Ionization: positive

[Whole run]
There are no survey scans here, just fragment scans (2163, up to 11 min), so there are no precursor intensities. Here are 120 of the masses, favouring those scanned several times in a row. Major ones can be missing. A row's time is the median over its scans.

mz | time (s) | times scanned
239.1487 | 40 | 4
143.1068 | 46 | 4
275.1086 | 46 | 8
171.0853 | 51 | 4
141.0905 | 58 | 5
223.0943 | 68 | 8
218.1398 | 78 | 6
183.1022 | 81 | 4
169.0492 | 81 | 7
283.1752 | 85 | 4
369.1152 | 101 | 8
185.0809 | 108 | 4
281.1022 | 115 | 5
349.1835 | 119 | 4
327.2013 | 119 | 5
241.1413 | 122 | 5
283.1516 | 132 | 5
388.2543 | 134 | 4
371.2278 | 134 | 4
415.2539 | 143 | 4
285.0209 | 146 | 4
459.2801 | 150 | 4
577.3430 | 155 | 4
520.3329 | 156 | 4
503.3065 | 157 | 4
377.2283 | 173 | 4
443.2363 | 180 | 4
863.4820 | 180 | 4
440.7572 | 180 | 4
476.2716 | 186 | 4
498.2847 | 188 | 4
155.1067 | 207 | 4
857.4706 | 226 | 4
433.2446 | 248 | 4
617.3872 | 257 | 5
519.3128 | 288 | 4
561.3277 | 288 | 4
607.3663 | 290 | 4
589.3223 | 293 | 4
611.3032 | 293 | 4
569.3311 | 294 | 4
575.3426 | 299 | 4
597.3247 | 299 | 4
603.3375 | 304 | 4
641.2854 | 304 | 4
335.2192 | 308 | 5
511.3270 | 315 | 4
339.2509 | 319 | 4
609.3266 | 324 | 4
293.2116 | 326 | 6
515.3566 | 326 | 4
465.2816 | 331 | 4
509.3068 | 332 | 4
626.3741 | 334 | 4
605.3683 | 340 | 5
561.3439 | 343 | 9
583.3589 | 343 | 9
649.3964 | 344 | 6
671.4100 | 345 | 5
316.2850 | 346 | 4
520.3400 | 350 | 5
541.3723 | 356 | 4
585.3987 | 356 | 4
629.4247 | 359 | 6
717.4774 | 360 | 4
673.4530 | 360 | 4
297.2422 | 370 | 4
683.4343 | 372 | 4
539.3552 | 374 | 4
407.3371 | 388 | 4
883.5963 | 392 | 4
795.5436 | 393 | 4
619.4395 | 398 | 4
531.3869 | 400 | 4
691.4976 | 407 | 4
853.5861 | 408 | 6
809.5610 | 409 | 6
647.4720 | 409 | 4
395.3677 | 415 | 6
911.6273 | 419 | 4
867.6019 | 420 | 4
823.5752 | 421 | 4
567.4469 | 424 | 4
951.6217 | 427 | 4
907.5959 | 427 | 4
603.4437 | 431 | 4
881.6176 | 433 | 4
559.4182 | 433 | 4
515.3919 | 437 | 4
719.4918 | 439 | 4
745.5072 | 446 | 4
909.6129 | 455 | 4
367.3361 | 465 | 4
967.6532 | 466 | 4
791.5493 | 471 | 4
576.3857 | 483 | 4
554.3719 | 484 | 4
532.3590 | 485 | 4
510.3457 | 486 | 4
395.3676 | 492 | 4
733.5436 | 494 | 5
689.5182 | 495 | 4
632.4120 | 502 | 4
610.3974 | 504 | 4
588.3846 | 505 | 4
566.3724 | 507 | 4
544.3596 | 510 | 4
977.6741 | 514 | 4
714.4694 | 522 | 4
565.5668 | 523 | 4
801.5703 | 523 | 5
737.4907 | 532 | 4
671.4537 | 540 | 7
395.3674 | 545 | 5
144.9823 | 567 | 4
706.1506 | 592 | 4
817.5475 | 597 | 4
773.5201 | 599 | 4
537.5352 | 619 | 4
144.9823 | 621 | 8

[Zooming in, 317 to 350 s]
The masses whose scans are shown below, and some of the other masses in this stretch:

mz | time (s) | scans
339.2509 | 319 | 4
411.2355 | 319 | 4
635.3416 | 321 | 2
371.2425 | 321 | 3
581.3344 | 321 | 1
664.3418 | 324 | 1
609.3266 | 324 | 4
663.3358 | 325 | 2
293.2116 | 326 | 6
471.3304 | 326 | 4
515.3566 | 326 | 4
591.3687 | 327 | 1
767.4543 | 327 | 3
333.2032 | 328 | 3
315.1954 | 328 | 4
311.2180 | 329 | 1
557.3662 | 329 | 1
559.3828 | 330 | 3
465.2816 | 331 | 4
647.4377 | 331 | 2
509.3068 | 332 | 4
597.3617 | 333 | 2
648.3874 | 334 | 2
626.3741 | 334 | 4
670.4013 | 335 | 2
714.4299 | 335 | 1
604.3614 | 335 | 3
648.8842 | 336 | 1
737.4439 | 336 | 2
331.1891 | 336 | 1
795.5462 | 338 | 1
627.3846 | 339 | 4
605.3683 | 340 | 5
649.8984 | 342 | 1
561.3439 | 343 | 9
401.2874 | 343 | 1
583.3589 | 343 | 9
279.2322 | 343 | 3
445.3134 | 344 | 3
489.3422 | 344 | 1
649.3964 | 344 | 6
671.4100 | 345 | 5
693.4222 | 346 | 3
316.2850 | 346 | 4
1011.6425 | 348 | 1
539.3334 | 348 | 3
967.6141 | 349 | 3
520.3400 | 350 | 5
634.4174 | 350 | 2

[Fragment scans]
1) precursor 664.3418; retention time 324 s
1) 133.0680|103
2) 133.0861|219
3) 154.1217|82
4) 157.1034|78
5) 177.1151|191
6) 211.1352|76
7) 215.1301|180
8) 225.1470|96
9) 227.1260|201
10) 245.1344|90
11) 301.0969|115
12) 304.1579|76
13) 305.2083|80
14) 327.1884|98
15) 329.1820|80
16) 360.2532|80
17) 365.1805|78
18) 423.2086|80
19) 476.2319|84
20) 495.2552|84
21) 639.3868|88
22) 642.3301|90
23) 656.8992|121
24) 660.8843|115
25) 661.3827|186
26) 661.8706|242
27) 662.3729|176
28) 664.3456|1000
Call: Best ion formula, uncertain: C33H52NaO12+. The selected precursor is its M+1 isotope peak.

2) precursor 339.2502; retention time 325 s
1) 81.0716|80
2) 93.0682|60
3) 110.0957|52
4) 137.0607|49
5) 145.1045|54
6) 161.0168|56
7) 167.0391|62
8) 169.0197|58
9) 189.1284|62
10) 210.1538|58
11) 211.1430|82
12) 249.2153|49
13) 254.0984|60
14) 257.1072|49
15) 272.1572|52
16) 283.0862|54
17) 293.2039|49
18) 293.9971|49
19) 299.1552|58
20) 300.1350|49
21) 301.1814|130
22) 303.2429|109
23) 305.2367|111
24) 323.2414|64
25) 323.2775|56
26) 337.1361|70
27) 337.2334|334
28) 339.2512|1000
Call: Best ion formula, uncertain: C18H36NaO4+. A better scan would help confirm this.

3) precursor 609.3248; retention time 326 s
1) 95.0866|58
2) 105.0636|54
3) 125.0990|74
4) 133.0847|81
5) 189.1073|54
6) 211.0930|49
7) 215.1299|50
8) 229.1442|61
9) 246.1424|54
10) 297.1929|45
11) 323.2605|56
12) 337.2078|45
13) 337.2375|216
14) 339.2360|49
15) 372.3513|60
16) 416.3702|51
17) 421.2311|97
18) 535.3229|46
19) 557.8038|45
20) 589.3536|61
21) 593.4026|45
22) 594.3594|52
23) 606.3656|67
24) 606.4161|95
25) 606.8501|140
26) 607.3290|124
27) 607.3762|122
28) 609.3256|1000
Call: Best ion formula, uncertain: C30H50NaO11+. This ion alone may not settle the call.

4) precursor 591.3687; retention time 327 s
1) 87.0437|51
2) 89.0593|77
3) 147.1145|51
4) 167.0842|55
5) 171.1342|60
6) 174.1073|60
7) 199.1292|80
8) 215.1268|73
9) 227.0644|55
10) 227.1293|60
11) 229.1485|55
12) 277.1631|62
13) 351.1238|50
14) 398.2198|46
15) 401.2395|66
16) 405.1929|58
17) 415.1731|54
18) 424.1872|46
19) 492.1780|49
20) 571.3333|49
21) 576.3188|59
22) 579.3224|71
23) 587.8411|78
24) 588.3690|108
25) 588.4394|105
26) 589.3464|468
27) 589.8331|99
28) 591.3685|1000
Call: By mass alone: 89.0593 C4H9O2+, 87.0437 C4H7O2+. Commonly read as 89.0593 (polyethylene glycol unit), though other structures fit.

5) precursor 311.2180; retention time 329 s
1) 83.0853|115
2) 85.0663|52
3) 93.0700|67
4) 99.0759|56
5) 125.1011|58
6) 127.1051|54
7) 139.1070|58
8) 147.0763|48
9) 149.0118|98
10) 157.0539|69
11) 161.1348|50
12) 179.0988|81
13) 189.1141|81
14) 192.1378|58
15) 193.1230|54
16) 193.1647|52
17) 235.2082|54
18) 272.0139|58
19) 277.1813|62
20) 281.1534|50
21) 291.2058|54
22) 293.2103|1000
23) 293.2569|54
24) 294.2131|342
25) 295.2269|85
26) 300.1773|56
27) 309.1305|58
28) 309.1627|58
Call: By mass alone: 93.0700 C7H9+, 83.0853 C6H11+.

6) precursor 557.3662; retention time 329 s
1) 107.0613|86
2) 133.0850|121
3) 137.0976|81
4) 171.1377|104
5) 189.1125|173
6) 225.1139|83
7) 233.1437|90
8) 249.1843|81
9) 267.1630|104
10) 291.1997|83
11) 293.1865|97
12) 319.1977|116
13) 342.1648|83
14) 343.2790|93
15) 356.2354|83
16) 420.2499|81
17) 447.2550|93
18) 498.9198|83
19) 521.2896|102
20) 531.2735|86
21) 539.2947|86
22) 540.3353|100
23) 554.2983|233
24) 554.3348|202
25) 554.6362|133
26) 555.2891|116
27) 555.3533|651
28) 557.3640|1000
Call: By mass alone: 171.1377 C10H19O2+.

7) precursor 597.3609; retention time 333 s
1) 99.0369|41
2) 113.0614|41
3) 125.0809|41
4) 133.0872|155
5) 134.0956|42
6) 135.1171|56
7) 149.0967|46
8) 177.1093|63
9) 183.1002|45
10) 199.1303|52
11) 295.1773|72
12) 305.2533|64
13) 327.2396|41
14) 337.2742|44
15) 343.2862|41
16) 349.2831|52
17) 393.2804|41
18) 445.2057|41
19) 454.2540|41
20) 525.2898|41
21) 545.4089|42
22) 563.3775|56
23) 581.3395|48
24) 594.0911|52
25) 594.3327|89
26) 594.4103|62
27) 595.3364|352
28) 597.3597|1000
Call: By mass alone: 135.1171 C10H15+, 134.0956 C9H12N+.

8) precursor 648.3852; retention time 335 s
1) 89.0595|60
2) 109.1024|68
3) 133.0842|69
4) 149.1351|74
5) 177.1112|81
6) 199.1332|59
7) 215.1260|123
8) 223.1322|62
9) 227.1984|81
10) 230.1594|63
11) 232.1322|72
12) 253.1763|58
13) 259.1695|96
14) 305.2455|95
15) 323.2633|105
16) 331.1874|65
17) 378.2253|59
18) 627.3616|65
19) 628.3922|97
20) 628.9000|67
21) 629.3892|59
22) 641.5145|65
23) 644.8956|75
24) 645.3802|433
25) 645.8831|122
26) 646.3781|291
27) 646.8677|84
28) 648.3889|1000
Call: By mass alone: 89.0595 C4H9O2+.

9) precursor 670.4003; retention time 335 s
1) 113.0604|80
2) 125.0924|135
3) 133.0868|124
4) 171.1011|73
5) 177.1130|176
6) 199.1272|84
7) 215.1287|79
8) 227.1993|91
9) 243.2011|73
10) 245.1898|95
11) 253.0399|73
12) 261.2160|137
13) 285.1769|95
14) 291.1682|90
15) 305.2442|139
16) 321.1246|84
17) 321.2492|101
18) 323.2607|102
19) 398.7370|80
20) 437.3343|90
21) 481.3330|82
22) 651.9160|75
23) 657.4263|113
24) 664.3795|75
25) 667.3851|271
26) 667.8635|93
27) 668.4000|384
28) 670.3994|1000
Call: No confident match or formula.

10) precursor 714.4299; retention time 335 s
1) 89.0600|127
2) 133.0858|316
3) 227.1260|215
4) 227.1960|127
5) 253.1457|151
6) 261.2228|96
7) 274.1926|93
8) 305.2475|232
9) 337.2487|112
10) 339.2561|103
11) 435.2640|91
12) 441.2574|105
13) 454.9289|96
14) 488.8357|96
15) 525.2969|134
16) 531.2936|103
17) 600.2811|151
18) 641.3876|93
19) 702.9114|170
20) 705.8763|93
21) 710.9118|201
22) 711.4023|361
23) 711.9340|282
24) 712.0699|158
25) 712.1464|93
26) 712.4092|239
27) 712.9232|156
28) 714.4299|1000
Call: By mass alone: 89.0600 C4H9O2+. Commonly read as 89.0600 (polyethylene glycol unit), though other structures fit.

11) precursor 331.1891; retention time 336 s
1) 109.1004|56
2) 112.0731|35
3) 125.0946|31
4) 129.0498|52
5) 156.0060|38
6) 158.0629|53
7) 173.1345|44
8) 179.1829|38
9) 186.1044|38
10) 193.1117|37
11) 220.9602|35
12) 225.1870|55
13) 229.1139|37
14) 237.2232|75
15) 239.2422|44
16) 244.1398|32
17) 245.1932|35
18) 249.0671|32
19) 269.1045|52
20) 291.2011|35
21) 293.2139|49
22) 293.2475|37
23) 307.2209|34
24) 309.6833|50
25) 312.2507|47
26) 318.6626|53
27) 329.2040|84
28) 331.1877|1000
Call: Best ion formula, uncertain: C18H28NaO4+. A better scan would help confirm this.

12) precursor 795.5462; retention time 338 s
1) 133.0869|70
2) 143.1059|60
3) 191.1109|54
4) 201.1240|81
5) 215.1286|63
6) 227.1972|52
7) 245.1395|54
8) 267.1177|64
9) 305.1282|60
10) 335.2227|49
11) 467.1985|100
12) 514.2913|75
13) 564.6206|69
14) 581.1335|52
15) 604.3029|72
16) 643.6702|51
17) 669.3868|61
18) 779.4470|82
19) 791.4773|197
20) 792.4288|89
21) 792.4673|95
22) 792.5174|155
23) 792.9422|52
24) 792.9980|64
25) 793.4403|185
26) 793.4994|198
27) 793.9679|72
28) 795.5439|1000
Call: Best ion formula, uncertain: C39H80NaO14+. This ion alone may not settle the call.

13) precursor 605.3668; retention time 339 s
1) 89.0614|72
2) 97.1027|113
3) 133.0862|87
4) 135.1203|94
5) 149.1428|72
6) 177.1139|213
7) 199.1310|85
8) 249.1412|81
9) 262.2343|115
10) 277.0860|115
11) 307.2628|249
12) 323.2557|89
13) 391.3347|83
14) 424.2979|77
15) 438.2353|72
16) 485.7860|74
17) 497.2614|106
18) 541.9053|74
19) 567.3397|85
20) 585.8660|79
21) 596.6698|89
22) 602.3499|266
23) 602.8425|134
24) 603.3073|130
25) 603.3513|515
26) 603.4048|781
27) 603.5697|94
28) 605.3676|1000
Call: Best ion formula, uncertain: C34H53O9+. A better scan would help confirm this.

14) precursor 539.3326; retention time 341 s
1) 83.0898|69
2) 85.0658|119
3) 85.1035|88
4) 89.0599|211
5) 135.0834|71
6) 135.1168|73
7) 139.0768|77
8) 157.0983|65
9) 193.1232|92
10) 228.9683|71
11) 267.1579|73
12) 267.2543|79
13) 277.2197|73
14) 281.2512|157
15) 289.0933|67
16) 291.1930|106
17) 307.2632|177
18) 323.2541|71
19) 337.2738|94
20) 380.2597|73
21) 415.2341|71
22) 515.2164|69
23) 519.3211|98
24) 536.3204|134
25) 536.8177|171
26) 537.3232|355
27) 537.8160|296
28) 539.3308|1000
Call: Best ion formula, uncertain: C31H48NaO6+. A better scan would help confirm this.

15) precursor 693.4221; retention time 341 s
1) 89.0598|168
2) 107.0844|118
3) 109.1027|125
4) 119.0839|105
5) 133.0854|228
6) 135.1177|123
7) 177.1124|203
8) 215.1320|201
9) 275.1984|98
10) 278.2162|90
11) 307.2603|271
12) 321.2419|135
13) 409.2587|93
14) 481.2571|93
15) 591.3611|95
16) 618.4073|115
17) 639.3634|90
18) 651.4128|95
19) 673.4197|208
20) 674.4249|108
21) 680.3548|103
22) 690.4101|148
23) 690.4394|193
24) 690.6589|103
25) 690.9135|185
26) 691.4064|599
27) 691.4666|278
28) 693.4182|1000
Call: Best ion formula, uncertain: C38H61O11+.

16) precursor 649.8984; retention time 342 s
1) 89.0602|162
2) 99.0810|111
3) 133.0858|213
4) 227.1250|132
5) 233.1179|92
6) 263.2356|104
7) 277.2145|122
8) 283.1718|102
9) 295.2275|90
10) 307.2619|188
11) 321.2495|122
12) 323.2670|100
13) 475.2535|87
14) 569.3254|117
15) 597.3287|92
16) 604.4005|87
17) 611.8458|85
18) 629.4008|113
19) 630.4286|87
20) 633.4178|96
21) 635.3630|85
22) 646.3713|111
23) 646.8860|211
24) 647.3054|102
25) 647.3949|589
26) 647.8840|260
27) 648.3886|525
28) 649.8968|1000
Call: By mass alone: 89.0602 C4H9O2+. Commonly read as 89.0602 (polyethylene glycol unit), though other structures fit.

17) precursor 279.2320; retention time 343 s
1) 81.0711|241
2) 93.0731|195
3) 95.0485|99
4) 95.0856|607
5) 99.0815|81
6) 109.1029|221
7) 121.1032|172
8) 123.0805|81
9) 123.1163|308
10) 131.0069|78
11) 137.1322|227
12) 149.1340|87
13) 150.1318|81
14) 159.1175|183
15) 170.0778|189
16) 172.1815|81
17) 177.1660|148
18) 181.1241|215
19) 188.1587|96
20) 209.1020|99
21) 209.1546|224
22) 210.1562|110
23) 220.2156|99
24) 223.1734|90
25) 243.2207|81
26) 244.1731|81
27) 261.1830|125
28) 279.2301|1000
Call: Ion formula C18H31O2+; adduct and structure open.

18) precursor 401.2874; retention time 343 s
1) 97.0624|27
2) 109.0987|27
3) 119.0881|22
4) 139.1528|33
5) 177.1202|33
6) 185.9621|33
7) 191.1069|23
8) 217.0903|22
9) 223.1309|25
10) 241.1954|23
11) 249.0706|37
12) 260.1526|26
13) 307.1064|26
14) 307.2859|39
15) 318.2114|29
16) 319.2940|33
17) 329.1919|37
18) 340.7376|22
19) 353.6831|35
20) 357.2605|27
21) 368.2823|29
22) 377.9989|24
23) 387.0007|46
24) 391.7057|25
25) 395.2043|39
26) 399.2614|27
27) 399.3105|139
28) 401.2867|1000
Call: Ion formula C20H42NaO6+; adduct and structure open. This ion alone may not settle the call.

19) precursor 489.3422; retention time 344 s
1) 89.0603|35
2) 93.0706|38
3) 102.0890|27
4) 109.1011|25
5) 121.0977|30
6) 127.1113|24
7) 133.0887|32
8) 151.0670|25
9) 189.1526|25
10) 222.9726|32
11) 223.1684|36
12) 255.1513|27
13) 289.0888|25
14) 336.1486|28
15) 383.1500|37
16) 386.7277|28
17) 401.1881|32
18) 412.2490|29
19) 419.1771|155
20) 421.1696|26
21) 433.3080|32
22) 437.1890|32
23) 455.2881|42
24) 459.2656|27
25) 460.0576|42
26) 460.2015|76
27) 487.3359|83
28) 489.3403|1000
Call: Best ion formula, uncertain: C24H50NaO8+. This ion alone may not settle the call.

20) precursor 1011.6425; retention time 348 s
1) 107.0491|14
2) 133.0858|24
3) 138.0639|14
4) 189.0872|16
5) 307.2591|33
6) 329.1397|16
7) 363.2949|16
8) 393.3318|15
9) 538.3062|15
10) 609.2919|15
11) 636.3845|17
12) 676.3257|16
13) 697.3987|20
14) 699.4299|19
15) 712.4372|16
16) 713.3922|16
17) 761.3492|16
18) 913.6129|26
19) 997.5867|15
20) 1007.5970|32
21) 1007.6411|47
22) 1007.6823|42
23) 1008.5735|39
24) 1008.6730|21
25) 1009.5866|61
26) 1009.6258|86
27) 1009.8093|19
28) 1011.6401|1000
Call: By mass alone: 107.0491 C7H7O+.

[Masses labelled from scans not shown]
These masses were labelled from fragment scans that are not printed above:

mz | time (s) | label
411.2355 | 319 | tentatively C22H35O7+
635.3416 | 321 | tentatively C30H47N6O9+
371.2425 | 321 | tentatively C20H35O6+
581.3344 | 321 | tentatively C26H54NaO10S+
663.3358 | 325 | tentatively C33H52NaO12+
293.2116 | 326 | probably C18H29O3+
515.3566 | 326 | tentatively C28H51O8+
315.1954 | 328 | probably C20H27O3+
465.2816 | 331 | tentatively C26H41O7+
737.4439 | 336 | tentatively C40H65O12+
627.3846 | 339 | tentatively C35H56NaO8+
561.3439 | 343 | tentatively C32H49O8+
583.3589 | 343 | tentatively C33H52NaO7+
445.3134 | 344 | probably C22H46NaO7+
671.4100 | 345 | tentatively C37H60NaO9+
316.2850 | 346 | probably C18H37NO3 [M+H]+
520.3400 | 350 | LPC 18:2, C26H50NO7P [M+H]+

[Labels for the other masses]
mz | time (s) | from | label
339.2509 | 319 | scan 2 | tentatively C18H36NaO4+
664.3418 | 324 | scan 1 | perhaps an isotope peak of C33H52NaO12+
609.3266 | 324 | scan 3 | tentatively C30H50NaO11+
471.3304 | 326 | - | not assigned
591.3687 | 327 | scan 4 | not assigned
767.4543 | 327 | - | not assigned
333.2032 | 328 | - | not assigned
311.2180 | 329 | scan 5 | not assigned
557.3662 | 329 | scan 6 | not assigned
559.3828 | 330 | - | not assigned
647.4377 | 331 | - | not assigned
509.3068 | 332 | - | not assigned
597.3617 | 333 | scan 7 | not assigned
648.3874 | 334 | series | probably a PEG-type polymer or detergent, one of a series 44.026 Da apart in neutral mass
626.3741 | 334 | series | probably a PEG-type polymer or detergent, one of a series 44.026 Da apart in neutral mass
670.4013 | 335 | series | probably a PEG-type polymer or detergent, one of a series 44.026 Da apart in neutral mass
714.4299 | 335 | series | probably a PEG-type polymer or detergent, one of a series 44.026 Da apart in neutral mass
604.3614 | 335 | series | probably a PEG-type polymer or detergent, one of a series 44.026 Da apart in neutral mass
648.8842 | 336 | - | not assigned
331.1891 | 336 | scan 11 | tentatively C18H28NaO4+
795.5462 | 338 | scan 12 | tentatively C39H80NaO14+
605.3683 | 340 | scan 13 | tentatively C34H53O9+
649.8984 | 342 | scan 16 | not assigned
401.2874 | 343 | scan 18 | probably C20H42NaO6+
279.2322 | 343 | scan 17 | probably C18H31O2+
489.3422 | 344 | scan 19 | tentatively C24H50NaO8+
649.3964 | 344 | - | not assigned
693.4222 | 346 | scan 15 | tentatively C38H61O11+
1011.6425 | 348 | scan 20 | not assigned
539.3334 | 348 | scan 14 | tentatively C31H48NaO6+
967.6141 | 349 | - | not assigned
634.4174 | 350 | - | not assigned